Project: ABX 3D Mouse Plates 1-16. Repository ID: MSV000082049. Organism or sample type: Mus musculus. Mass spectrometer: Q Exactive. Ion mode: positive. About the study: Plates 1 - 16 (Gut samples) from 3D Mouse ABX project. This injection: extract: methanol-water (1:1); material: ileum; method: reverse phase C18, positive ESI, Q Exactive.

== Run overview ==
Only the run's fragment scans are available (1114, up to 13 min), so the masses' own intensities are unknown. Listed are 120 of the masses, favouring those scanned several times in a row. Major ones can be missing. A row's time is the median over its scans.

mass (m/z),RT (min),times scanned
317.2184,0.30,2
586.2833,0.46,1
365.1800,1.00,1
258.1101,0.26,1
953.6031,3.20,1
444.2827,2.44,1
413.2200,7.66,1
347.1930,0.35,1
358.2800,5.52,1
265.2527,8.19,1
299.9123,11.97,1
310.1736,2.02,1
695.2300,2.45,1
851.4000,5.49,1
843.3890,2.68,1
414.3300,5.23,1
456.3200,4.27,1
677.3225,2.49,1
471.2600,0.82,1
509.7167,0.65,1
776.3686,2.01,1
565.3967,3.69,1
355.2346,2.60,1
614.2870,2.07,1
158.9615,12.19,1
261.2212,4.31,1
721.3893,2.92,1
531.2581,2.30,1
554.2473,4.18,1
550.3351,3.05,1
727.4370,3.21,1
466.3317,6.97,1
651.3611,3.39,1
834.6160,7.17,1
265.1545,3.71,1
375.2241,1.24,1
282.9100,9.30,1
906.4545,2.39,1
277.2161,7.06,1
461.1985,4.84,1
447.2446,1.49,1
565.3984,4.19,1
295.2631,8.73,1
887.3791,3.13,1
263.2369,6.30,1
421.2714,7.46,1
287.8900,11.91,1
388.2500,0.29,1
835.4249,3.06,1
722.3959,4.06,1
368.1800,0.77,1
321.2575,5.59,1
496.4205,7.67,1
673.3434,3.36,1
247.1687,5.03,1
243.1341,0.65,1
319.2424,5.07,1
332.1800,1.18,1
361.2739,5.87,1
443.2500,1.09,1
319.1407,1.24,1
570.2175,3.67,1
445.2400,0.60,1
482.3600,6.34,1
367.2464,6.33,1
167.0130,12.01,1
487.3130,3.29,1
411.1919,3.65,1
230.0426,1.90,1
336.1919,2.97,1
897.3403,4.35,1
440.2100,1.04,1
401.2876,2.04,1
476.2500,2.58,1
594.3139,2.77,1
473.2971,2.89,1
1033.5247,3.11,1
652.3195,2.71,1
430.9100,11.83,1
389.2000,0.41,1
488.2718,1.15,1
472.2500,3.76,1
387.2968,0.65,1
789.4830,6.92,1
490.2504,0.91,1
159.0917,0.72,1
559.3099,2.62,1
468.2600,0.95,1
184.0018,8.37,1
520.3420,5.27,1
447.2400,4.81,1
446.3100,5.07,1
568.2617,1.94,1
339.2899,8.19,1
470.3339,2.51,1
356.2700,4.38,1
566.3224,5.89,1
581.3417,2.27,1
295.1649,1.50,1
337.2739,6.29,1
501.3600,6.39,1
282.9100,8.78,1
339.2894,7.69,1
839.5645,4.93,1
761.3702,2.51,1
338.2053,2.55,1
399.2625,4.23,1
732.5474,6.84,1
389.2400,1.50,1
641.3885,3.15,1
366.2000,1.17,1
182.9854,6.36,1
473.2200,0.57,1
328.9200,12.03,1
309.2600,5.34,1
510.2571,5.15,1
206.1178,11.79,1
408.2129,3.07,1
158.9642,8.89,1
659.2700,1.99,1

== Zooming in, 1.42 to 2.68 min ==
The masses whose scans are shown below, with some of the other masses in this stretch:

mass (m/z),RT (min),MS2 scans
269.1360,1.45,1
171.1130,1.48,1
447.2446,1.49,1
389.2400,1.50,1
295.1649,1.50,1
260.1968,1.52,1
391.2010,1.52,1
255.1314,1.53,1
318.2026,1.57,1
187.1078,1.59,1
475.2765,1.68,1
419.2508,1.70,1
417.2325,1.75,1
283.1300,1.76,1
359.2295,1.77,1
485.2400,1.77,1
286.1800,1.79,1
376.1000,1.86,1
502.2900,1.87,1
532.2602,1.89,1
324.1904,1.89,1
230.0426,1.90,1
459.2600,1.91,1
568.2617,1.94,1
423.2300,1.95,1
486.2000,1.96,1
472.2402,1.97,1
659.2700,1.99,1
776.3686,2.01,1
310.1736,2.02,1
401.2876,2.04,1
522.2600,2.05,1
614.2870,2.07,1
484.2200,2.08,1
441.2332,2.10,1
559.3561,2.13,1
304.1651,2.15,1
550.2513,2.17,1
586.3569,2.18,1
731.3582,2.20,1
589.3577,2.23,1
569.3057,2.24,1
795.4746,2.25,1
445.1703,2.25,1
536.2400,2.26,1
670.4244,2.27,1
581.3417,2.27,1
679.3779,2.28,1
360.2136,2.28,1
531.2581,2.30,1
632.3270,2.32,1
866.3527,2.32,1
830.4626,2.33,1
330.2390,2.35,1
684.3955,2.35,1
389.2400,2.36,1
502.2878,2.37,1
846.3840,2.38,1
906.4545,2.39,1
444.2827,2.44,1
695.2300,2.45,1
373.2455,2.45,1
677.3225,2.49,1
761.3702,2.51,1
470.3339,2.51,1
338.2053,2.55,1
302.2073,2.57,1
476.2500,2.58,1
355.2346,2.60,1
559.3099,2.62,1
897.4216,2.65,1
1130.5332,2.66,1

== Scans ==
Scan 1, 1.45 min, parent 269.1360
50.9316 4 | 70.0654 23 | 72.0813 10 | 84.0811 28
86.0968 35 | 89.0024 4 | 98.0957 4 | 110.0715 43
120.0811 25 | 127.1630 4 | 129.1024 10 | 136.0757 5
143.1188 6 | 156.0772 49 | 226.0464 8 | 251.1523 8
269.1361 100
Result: Tentative formulas, best first: C10H17N6O3+ 0.42. Low-mass fragments fit 156.0772 C6H10N3O2+, 136.0757 C8H10NO+, 120.0811 C8H10N+, 110.0715 C5H8N3+, 86.0968 C5H12N+, 84.0811 C5H10N+, 72.0813 C4H10N+, 70.0654 C4H8N+.

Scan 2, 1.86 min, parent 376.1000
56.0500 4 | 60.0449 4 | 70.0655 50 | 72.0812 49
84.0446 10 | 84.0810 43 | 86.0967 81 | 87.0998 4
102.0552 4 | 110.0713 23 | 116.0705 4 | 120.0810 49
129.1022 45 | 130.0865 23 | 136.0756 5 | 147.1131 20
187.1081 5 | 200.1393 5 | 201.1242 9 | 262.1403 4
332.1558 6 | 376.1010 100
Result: Tentative formulas, best first: C14H22N3O5S2+ 0.18; C13H18N3O10+ 0.08. Low-mass fragments fit 147.1131 C6H15N2O2+, 130.0865 C6H12NO2+, 120.0810 C8H10N+, 110.0713 C5H8N3+, 102.0552 C4H8NO2+, 86.0967 C5H12N+, 84.0810 C5H10N+, 84.0446 C4H6NO+, 72.0812 C4H10N+, 70.0655 C4H8N+, 56.0500 C3H6N+.

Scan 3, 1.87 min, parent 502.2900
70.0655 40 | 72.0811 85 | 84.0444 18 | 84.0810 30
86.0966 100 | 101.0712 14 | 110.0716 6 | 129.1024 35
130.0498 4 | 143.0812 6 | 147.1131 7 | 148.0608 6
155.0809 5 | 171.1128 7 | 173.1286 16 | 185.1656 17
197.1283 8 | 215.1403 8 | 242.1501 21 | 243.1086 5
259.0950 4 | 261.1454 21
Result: Ion formula probably C22H40N5O8+.
Fragment ions: 261.1454: C11H21N2O5+ | 242.1501: C11H20N3O3+ | 215.1403: C10H19N2O3+ | 197.1283: C10H17N2O2+ | 185.1656: C10H21N2O+ | 173.1286: C8H17N2O2+ | 171.1128: C8H15N2O2+ | 155.0809: C7H11N2O2+ | 148.0608: C5H10NO4+ | 147.1131: C6H15N2O2+ | 143.0812: C6H11N2O2+ | 130.0498: C5H8NO3+ | 110.0716: C5H8N3+ | 101.0712: C4H9N2O+ | 86.0966: C5H12N+ | 84.0810: C5H10N+ | 84.0444: C4H6NO+ | 72.0811: C4H10N+ | 70.0655: C4H8N+

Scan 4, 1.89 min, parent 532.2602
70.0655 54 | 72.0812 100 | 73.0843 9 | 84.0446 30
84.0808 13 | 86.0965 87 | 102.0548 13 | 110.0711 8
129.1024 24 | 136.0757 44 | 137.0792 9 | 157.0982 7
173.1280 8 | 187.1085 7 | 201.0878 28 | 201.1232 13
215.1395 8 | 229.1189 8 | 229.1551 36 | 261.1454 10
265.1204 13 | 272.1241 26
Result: Low-mass fragments fit 136.0757 C8H10NO+, 110.0711 C5H8N3+, 102.0548 C4H8NO2+, 86.0965 C5H12N+, 84.0808 C5H10N+, 84.0446 C4H6NO+, 72.0812 C4H10N+, 70.0655 C4H8N+.

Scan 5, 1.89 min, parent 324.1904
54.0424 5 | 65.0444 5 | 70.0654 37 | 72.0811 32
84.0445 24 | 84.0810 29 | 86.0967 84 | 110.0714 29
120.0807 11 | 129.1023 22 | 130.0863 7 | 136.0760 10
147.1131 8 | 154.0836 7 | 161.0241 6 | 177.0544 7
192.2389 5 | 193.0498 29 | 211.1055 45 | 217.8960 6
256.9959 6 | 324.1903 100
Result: Likely formula C14H27N3O4 ([M+Na]+, ion C14H27N3NaO4+).
Fragment ions: 324.1903: C14H27N3NaO4+ precursor | 211.1055: C8H16N2NaO3+ | 177.0544: C10H9O3+ | 161.0241: C9H5O3+ | 154.0836: C6H13NNaO2+ | 147.1131: C6H15N2O2+ | 136.0760: C8H10NO+ | 130.0863: C6H12NO2+ | 120.0807: C8H10N+ | 110.0714: C5H8N3+ | 86.0967: C5H12N+ | 84.0810: C5H10N+ | 84.0445: C4H6NO+ | 72.0811: C4H10N+ | 70.0654: C4H8N+

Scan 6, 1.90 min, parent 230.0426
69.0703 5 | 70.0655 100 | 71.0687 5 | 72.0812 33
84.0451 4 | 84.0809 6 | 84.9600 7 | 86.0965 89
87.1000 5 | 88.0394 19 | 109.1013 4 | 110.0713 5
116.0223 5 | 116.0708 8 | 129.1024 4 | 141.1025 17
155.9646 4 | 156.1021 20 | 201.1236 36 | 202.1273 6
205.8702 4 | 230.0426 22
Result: Likely inorganic or metal-containing ion. A better scan would help confirm this.

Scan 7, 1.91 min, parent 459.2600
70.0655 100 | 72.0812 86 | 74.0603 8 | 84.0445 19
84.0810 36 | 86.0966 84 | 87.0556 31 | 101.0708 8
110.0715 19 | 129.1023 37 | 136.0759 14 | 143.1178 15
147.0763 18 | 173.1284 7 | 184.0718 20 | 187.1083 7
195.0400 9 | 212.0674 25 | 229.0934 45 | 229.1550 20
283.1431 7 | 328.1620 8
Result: Ion formula probably C24H35N4O5+. This spectrum alone may not be enough to confirm it.
Fragment ions: 229.1550: C11H21N2O3+ | 229.0934: C8H13N4O4+ | 212.0674: C8H10N3O4+ | 195.0400: C8H7N2O4+ | 187.1083: C8H15N2O3+ | 184.0718: C7H10N3O3+ | 173.1284: C8H17N2O2+ | 147.0763: C5H11N2O3+ | 143.1178: C7H15N2O+ | 136.0759: C8H10NO+ | 110.0715: C5H8N3+ | 101.0708: C4H9N2O+ | 87.0556: C3H7N2O+ | 86.0966: C5H12N+ | 84.0810: C5H10N+ | 84.0445: C4H6NO+ | 74.0603: C3H8NO+ | 72.0812: C4H10N+ | 70.0655: C4H8N+
Candidates for C24H34N4O5 [M+H]+, with the chance of each: CC(C)C(N)C(=O)N1CCCC1C(=O)N1CCCC1C(=O)NC(Cc1ccccc1)C(=O)O (in silico) (12%) | something else (88%)

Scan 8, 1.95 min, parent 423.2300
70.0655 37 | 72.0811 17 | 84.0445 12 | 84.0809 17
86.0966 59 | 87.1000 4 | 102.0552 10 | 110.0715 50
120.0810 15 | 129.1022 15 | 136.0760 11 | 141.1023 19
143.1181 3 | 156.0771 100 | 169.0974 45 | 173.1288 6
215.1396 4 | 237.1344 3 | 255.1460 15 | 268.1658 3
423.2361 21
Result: Low-mass fragments fit 173.1288 C8H17N2O2+, 169.0974 C8H13N2O2+, 156.0771 C6H10N3O2+, 141.1023 C7H13N2O+, 136.0760 C8H10NO+, 120.0810 C8H10N+, 110.0715 C5H8N3+, 102.0552 C4H8NO2+, 86.0966 C5H12N+, 84.0809 C5H10N+, 84.0445 C4H6NO+, 72.0811 C4H10N+, 70.0655 C4H8N+.

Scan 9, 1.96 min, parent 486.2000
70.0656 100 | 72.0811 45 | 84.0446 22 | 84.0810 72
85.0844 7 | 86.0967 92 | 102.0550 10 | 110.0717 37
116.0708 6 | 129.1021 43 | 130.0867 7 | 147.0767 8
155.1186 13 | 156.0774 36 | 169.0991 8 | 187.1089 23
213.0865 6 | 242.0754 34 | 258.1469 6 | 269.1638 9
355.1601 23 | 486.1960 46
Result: Likely formula C18H33N5O7S ([M+Na]+, ion C18H33N5NaO7S+). This ion alone may not settle the call.
Fragment ions: 486.1960: C18H33N5NaO7S+ precursor | 355.1601: C13H24N4NaO6+ | 258.1469: C14H21NNaO2+ | 213.0865: C9H13N2O4+ | 156.0774: C6H10N3O2+ | 155.1186: C8H15N2O+ | 147.0767: C5H11N2O3+ | 130.0867: C6H12NO2+ | 116.0708: C5H10NO2+ | 110.0717: C5H8N3+ | 102.0550: C4H8NO2+ | 86.0967: C5H12N+ | 84.0810: C5H10N+ | 84.0446: C4H6NO+ | 72.0811: C4H10N+ | 70.0656: C4H8N+

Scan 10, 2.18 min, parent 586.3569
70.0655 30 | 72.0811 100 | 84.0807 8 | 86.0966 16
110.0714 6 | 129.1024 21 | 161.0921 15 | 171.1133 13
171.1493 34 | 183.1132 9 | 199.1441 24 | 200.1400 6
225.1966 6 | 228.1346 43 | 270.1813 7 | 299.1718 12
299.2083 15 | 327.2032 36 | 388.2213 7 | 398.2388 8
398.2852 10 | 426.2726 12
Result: Likely formula C26H47N7O8 ([M+H]+, ion C26H48N7O8+).
Fragment ions: 426.2726: C20H36N5O5+ | 398.2388: C18H32N5O5+ | 299.2083: C14H27N4O3+ | 270.1813: C13H24N3O3+ | 228.1346: C10H18N3O3+ | 225.1966: C13H25N2O+ | 200.1400: C9H18N3O2+ | 199.1441: C10H19N2O2+ | 183.1132: C9H15N2O2+ | 171.1493: C9H19N2O+ | 171.1133: C8H15N2O2+ | 161.0921: C6H13N2O3+ | 110.0714: C5H8N3+ | 86.0966: C5H12N+ | 84.0807: C5H10N+ | 72.0811: C4H10N+ | 70.0655: C4H8N+

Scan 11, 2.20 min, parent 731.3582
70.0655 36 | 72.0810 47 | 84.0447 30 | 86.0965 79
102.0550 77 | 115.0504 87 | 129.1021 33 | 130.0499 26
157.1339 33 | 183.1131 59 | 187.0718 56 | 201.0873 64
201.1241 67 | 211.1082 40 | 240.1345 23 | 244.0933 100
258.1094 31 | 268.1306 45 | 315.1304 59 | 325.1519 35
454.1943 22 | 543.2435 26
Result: Likely formula C30H50N8O13 ([M+H]+, ion C30H51N8O13+). Class: Polypeptides.
Fragment ions: 244.0933: C9H14N3O5+ | 240.1345: C11H18N3O3+ | 211.1082: C10H15N2O3+ | 201.1241: C9H17N2O3+ | 201.0873: C8H13N2O4+ | 187.0718: C7H11N2O4+ | 183.1131: C9H15N2O2+ | 157.1339: C8H17N2O+ | 130.0499: C5H8NO3+ | 115.0504: C4H7N2O2+ | 102.0550: C4H8NO2+ | 86.0965: C5H12N+ | 84.0447: C4H6NO+ | 72.0810: C4H10N+ | 70.0655: C4H8N+

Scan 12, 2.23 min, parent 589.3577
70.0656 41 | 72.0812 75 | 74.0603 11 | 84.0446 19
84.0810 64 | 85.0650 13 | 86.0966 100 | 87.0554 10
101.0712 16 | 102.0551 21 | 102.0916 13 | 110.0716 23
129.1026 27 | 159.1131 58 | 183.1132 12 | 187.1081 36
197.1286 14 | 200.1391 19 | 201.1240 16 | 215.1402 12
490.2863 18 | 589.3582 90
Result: Low-mass fragments fit 159.1131 C7H15N2O2+, 110.0716 C5H8N3+, 102.0916 C5H12NO+, 102.0551 C4H8NO2+, 101.0712 C4H9N2O+, 87.0554 C3H7N2O+, 86.0966 C5H12N+, 85.0650 C5H9O+, 84.0810 C5H10N+, 84.0446 C4H6NO+, 74.0603 C3H8NO+, 72.0812 C4H10N+, 70.0656 C4H8N+.

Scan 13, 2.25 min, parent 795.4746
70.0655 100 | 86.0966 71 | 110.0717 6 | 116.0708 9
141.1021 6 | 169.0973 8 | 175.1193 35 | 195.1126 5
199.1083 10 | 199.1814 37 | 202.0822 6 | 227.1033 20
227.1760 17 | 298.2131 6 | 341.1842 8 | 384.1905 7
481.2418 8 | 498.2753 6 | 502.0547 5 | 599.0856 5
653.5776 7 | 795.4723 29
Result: Low-mass fragments fit 169.0973 C8H13N2O2+, 116.0708 C5H10NO2+, 110.0717 C5H8N3+, 86.0966 C5H12N+, 70.0655 C4H8N+.

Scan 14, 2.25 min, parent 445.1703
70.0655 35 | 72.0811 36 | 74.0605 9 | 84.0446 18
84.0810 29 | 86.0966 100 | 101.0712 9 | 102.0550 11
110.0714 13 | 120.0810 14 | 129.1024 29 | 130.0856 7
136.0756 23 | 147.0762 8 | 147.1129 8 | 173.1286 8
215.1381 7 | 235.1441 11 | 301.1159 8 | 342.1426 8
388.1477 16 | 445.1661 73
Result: Low-mass fragments fit 173.1286 C8H17N2O2+, 147.1129 C6H15N2O2+, 147.0762 C5H11N2O3+, 120.0810 C8H10N+, 110.0714 C5H8N3+, 102.0550 C4H8NO2+, 101.0712 C4H9N2O+, 86.0966 C5H12N+, 84.0810 C5H10N+, 84.0446 C4H6NO+, 74.0605 C3H8NO+, 72.0811 C4H10N+, 70.0655 C4H8N+.

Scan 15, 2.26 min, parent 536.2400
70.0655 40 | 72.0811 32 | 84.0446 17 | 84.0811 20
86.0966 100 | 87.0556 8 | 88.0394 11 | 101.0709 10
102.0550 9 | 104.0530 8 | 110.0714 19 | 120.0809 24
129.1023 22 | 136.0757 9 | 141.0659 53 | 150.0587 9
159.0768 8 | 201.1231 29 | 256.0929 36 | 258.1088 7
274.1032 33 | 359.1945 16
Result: Likely formula C21H37N5O9S ([M+H]+, ion C21H38N5O9S+).
Fragment ions: 274.1032: C10H16N3O6+ | 258.1088: C10H16N3O5+ | 256.0929: C10H14N3O5+ | 201.1231: C9H17N2O3+ | 159.0768: C6H11N2O3+ | 150.0587: C5H12NO2S+ | 141.0659: C6H9N2O2+ | 136.0757: C8H10NO+ | 120.0809: C8H10N+ | 110.0714: C5H8N3+ | 104.0530: C4H10NS+ | 102.0550: C4H8NO2+ | 101.0709: C4H9N2O+ | 88.0394: C3H6NO2+ | 87.0556: C3H7N2O+ | 86.0966: C5H12N+ | 84.0811: C5H10N+ | 84.0446: C4H6NO+ | 72.0811: C4H10N+ | 70.0655: C4H8N+
Candidates for C21H37N5O9S [M+H]+, with the chance of each: CCC(C)C(NC(=O)C(CC(=O)O)NC(=O)C(NC(=O)CN)C(C)O)C(=O)NC(CCSC)C(=O)O (in silico) (16%) | something else (84%)

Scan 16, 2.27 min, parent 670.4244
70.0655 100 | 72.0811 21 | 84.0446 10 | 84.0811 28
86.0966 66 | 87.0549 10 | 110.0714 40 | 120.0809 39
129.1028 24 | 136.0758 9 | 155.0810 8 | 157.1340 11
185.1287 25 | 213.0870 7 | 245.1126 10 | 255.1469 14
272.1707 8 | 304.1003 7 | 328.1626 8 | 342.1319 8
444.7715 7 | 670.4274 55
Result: Ion formula probably C30H56N9O8+. A better scan would help confirm this.
Fragment ions: 670.4274: C30H56N9O8+ precursor | 342.1319: C15H16N7O3+ | 304.1003: C8H14N7O6+ | 255.1469: C13H21NO4+• | 213.0870: C9H13N2O4+ | 185.1287: C9H17N2O2+ | 157.1340: C8H17N2O+ | 155.0810: C7H11N2O2+ | 136.0758: C8H10NO+ | 120.0809: C8H10N+ | 110.0714: C5H8N3+ | 87.0549: C3H7N2O+ | 86.0966: C5H12N+ | 84.0811: C5H10N+ | 84.0446: C4H6NO+ | 72.0811: C4H10N+ | 70.0655: C4H8N+

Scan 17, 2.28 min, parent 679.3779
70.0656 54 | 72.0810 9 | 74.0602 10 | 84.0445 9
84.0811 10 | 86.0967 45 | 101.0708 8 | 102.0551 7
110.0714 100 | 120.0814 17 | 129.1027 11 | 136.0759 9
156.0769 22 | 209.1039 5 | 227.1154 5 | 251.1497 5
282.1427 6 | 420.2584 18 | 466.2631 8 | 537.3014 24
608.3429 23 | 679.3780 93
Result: Low-mass fragments fit 156.0769 C6H10N3O2+, 136.0759 C8H10NO+, 120.0814 C8H10N+, 110.0714 C5H8N3+, 102.0551 C4H8NO2+, 101.0708 C4H9N2O+, 86.0967 C5H12N+, 84.0811 C5H10N+, 84.0445 C4H6NO+, 74.0602 C3H8NO+, 72.0810 C4H10N+, 70.0656 C4H8N+.

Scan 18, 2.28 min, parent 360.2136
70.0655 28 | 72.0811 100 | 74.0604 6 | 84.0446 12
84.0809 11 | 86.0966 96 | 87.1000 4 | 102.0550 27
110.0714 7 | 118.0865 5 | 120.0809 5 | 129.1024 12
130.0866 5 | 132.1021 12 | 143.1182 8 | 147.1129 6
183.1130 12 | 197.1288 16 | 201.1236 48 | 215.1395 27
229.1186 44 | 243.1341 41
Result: Likely formula C16H29N3O6 ([M+H]+, ion C16H30N3O6+).
Fragment ions: 243.1341: C11H19N2O4+ | 229.1186: C10H17N2O4+ | 215.1395: C10H19N2O3+ | 201.1236: C9H17N2O3+ | 197.1288: C10H17N2O2+ | 183.1130: C9H15N2O2+ | 147.1129: C6H15N2O2+ | 143.1182: C7H15N2O+ | 132.1021: C6H14NO2+ | 130.0866: C6H12NO2+ | 120.0809: C8H10N+ | 118.0865: C5H12NO2+ | 110.0714: C5H8N3+ | 102.0550: C4H8NO2+ | 86.0966: C5H12N+ | 84.0809: C5H10N+ | 84.0446: C4H6NO+ | 74.0604: C3H8NO+ | 72.0811: C4H10N+ | 70.0655: C4H8N+
Candidates for C16H29N3O6 [M+H]+, with the chance of each: Val-Glu-Ile, CCC(C)C(NC(=O)C(CCC(=O)O)NC(=O)C(N)C(C)C)C(=O)O (7%) | Glu-Val-Ile, CCC(C)C(NC(=O)C(NC(=O)C(N)CCC(=O)O)C(C)C)C(=O)O (3%) | something else (90%)

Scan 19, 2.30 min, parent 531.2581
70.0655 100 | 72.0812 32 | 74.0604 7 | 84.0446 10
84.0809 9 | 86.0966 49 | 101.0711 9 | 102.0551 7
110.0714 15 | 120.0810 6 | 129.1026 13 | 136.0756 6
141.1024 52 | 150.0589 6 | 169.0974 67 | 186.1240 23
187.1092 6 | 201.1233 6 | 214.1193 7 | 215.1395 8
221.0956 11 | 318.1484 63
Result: Ion formula probably C22H39N6O7S+.
Fragment ions: 215.1395: C10H19N2O3+ | 214.1193: C9H16N3O3+ | 201.1233: C9H17N2O3+ | 186.1240: C8H16N3O2+ | 169.0974: C8H13N2O2+ | 150.0589: C5H12NO2S+ | 141.1024: C7H13N2O+ | 136.0756: C8H10NO+ | 120.0810: C8H10N+ | 110.0714: C5H8N3+ | 102.0551: C4H8NO2+ | 101.0711: C4H9N2O+ | 86.0966: C5H12N+ | 84.0809: C5H10N+ | 84.0446: C4H6NO+ | 74.0604: C3H8NO+ | 72.0812: C4H10N+ | 70.0655: C4H8N+
Candidates for C22H38N6O7S [M+H]+, with the chance of each: CSCCC(NC(=O)C(C)NC(=O)C1CCCN1C(=O)C(NC(=O)C(N)CC(N)=O)C(C)C)C(=O)O (in silico) (17%) | something else (83%)

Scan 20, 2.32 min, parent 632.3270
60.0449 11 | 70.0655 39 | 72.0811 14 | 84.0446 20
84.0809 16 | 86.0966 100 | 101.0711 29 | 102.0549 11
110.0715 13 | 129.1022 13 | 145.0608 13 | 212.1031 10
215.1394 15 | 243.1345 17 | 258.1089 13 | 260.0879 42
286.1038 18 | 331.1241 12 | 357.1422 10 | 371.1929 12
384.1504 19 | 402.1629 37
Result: Likely formula C26H45N7O11 ([M+H]+, ion C26H46N7O11+).
Fragment ions: 402.1629: C15H24N5O8+ | 286.1038: C11H16N3O6+ | 260.0879: C9H14N3O6+ | 258.1089: C10H16N3O5+ | 243.1345: C11H19N2O4+ | 215.1394: C10H19N2O3+ | 212.1031: C9H14N3O3+ | 145.0608: C5H9N2O3+ | 110.0715: C5H8N3+ | 102.0549: C4H8NO2+ | 101.0711: C4H9N2O+ | 86.0966: C5H12N+ | 84.0809: C5H10N+ | 84.0446: C4H6NO+ | 72.0811: C4H10N+ | 70.0655: C4H8N+ | 60.0449: C2H6NO+

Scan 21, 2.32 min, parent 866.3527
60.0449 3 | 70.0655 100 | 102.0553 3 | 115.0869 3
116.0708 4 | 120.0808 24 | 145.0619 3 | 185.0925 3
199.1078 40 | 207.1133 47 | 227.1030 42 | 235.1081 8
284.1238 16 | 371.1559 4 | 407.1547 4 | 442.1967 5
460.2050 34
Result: Ion formula probably C36H52N9O16+. Class: Polypeptides.
Fragment ions: 284.1238: C12H18N3O5+ | 235.1081: C12H15N2O3+ | 227.1030: C10H15N2O4+ | 207.1133: C11H15N2O2+ | 199.1078: C9H15N2O3+ | 120.0808: C8H10N+ | 116.0708: C5H10NO2+ | 70.0655: C4H8N+
Candidates for C36H51N9O16 [M+H]+, with the chance of each: CC(NC(=O)C(CO)NC(=O)CNC(=O)C(CCC(=O)O)NC(=O)C1CCCN1C(=O)C(CC(=O)O)NC(=O)CNC(=O)C(Cc1ccccc1)NC(=O)C(N)CO)C(=O)O (in silico) (16%) | something else (84%)

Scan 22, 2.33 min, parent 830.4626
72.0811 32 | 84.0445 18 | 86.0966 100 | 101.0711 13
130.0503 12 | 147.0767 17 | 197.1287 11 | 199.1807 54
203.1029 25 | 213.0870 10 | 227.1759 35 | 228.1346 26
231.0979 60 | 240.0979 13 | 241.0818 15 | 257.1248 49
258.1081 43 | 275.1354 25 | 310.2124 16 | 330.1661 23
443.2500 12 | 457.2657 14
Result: Ion formula probably C36H64N9O13+.
Fragment ions: 330.1661: C14H24N3O6+ | 310.2124: C16H28N3O3+ | 275.1354: C10H19N4O5+ | 258.1081: C10H16N3O5+ | 257.1248: C10H17N4O4+ | 241.0818: C10H13N2O5+ | 240.0979: C10H14N3O4+ | 231.0979: C9H15N2O5+ | 228.1346: C10H18N3O3+ | 227.1759: C12H23N2O2+ | 213.0870: C9H13N2O4+ | 203.1029: C8H15N2O4+ | 199.1807: C11H23N2O+ | 197.1287: C10H17N2O2+ | 147.0767: C5H11N2O3+ | 130.0503: C5H8NO3+ | 101.0711: C4H9N2O+ | 86.0966: C5H12N+ | 84.0445: C4H6NO+ | 72.0811: C4H10N+

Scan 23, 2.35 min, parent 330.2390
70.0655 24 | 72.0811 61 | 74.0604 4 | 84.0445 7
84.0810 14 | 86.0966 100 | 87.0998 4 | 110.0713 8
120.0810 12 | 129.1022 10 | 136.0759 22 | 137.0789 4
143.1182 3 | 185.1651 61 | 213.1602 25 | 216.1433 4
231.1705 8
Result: Likely formula C16H31N3O4 ([M+H]+, ion C16H32N3O4+).
Fragment ions: 231.1705: C11H23N2O3+ (C5H9NO lost) | 213.1602: C11H21N2O2+ | 185.1651: C10H21N2O+ | 136.0759: C8H10NO+ | 120.0810: C8H10N+ | 110.0713: C5H8N3+ | 86.0966: C5H12N+ | 84.0810: C5H10N+ | 84.0445: C4H6NO+ | 74.0604: C3H8NO+ | 72.0811: C4H10N+ | 70.0655: C4H8N+
Candidates for C16H31N3O4 [M+H]+, with the chance of each: Leu-Val-Val, CC(C)CC(N)C(=O)NC(C(=O)NC(C(=O)O)C(C)C)C(C)C (11%) | Ile-Val-Val, CCC(C)C(N)C(=O)NC(C(=O)NC(C(=O)O)C(C)C)C(C)C (5%) | Val-Ile-Val, CCC(C)C(NC(=O)C(N)C(C)C)C(=O)NC(C(=O)O)C(C)C (5%) | Val-Leu-Val, CC(C)CC(NC(=O)C(N)C(C)C)C(=O)NC(C(=O)O)C(C)C (3%) | something else (76%)

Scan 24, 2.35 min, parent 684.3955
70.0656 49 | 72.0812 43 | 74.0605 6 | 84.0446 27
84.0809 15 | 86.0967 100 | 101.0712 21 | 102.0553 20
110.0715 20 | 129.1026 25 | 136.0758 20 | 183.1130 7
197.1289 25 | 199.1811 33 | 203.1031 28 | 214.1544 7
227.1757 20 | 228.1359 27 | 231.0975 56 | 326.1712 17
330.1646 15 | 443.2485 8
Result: Low-mass fragments fit 136.0758 C8H10NO+, 110.0715 C5H8N3+, 102.0553 C4H8NO2+, 101.0712 C4H9N2O+, 86.0967 C5H12N+, 84.0809 C5H10N+, 84.0446 C4H6NO+, 74.0605 C3H8NO+, 72.0812 C4H10N+, 70.0656 C4H8N+.

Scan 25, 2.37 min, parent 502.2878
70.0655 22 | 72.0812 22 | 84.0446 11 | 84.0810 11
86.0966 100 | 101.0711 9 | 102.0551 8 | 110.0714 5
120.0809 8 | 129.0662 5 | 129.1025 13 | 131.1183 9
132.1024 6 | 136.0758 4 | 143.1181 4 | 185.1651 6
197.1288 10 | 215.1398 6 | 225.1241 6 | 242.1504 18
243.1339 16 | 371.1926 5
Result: Ion formula probably C22H40N5O8+.
Fragment ions: 371.1926: C16H27N4O6+ | 243.1339: C11H19N2O4+ | 242.1504: C11H20N3O3+ | 225.1241: C11H17N2O3+ | 215.1398: C10H19N2O3+ | 197.1288: C10H17N2O2+ | 185.1651: C10H21N2O+ | 136.0758: C8H10NO+ | 132.1024: C6H14NO2+ | 131.1183: C6H15N2O+ | 129.0662: C5H9N2O2+ | 120.0809: C8H10N+ | 110.0714: C5H8N3+ | 102.0551: C4H8NO2+ | 101.0711: C4H9N2O+ | 86.0966: C5H12N+ | 84.0810: C5H10N+ | 84.0446: C4H6NO+ | 72.0812: C4H10N+ | 70.0655: C4H8N+

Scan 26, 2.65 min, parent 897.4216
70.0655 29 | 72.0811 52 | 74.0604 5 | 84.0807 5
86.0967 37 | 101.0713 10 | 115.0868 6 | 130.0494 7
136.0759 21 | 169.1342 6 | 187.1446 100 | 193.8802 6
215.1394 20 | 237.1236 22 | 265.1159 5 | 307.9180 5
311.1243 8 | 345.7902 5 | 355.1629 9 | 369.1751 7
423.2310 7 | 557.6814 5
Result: Low-mass fragments fit 169.1342 C9H17N2O+, 136.0759 C8H10NO+, 130.0494 C5H8NO3+, 115.0868 C5H11N2O+, 101.0713 C4H9N2O+, 86.0967 C5H12N+, 74.0604 C3H8NO+, 72.0811 C4H10N+, 70.0655 C4H8N+.

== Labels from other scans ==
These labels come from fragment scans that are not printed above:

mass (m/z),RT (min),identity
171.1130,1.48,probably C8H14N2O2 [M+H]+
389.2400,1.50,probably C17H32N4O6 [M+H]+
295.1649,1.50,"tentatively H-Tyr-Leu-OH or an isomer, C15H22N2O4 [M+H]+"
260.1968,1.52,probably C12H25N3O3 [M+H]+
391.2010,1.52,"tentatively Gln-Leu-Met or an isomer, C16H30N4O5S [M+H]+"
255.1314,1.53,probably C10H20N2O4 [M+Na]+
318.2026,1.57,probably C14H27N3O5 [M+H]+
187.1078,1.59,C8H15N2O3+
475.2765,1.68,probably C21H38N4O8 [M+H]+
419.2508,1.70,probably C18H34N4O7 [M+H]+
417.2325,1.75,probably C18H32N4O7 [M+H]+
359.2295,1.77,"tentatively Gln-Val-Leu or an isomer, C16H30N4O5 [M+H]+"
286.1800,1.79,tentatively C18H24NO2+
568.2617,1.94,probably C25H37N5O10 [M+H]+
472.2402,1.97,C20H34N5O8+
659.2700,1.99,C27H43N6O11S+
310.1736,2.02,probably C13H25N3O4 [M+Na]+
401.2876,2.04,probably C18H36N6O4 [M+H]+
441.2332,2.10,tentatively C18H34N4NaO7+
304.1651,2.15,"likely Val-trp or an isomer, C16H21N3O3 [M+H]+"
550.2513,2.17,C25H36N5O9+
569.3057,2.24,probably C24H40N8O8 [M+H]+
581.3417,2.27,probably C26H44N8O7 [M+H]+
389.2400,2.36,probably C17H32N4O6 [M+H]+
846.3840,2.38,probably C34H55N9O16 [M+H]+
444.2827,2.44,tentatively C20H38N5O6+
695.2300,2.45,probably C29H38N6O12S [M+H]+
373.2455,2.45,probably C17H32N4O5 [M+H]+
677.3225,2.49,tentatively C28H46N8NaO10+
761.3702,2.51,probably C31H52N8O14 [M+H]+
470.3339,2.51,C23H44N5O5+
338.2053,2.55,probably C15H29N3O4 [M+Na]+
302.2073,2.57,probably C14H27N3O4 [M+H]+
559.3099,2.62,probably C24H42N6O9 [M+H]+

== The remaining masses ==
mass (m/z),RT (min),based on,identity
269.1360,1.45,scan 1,unknown
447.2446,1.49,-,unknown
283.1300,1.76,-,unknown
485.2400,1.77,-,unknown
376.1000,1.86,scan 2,unknown
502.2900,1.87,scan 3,tentatively C22H40N5O8+
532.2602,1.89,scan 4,unknown
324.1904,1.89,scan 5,probably C14H27N3O4 [M+Na]+
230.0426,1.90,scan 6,probably an inorganic or metal-containing ion
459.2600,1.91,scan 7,tentatively C24H35N4O5+
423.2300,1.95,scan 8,unknown
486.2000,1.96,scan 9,probably C18H33N5O7S [M+Na]+
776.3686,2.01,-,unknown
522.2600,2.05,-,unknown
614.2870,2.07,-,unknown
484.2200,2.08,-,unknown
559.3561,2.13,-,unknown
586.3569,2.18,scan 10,probably C26H47N7O8 [M+H]+
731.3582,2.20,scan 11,probably C30H50N8O13 [M+H]+
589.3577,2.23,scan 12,unknown
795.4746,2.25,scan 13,unknown
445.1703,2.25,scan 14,unknown
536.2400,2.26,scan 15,probably C21H37N5O9S [M+H]+
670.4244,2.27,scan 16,tentatively C30H56N9O8+
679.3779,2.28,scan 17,unknown
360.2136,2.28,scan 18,probably C16H29N3O6 [M+H]+
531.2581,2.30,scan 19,tentatively C22H39N6O7S+
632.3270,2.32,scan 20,probably C26H45N7O11 [M+H]+
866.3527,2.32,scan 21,tentatively C36H52N9O16+
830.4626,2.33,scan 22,tentatively C36H64N9O13+
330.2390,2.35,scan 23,probably C16H31N3O4 [M+H]+
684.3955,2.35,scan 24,unknown
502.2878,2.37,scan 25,tentatively C22H40N5O8+
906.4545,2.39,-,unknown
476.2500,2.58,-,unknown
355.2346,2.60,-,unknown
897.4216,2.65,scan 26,unknown
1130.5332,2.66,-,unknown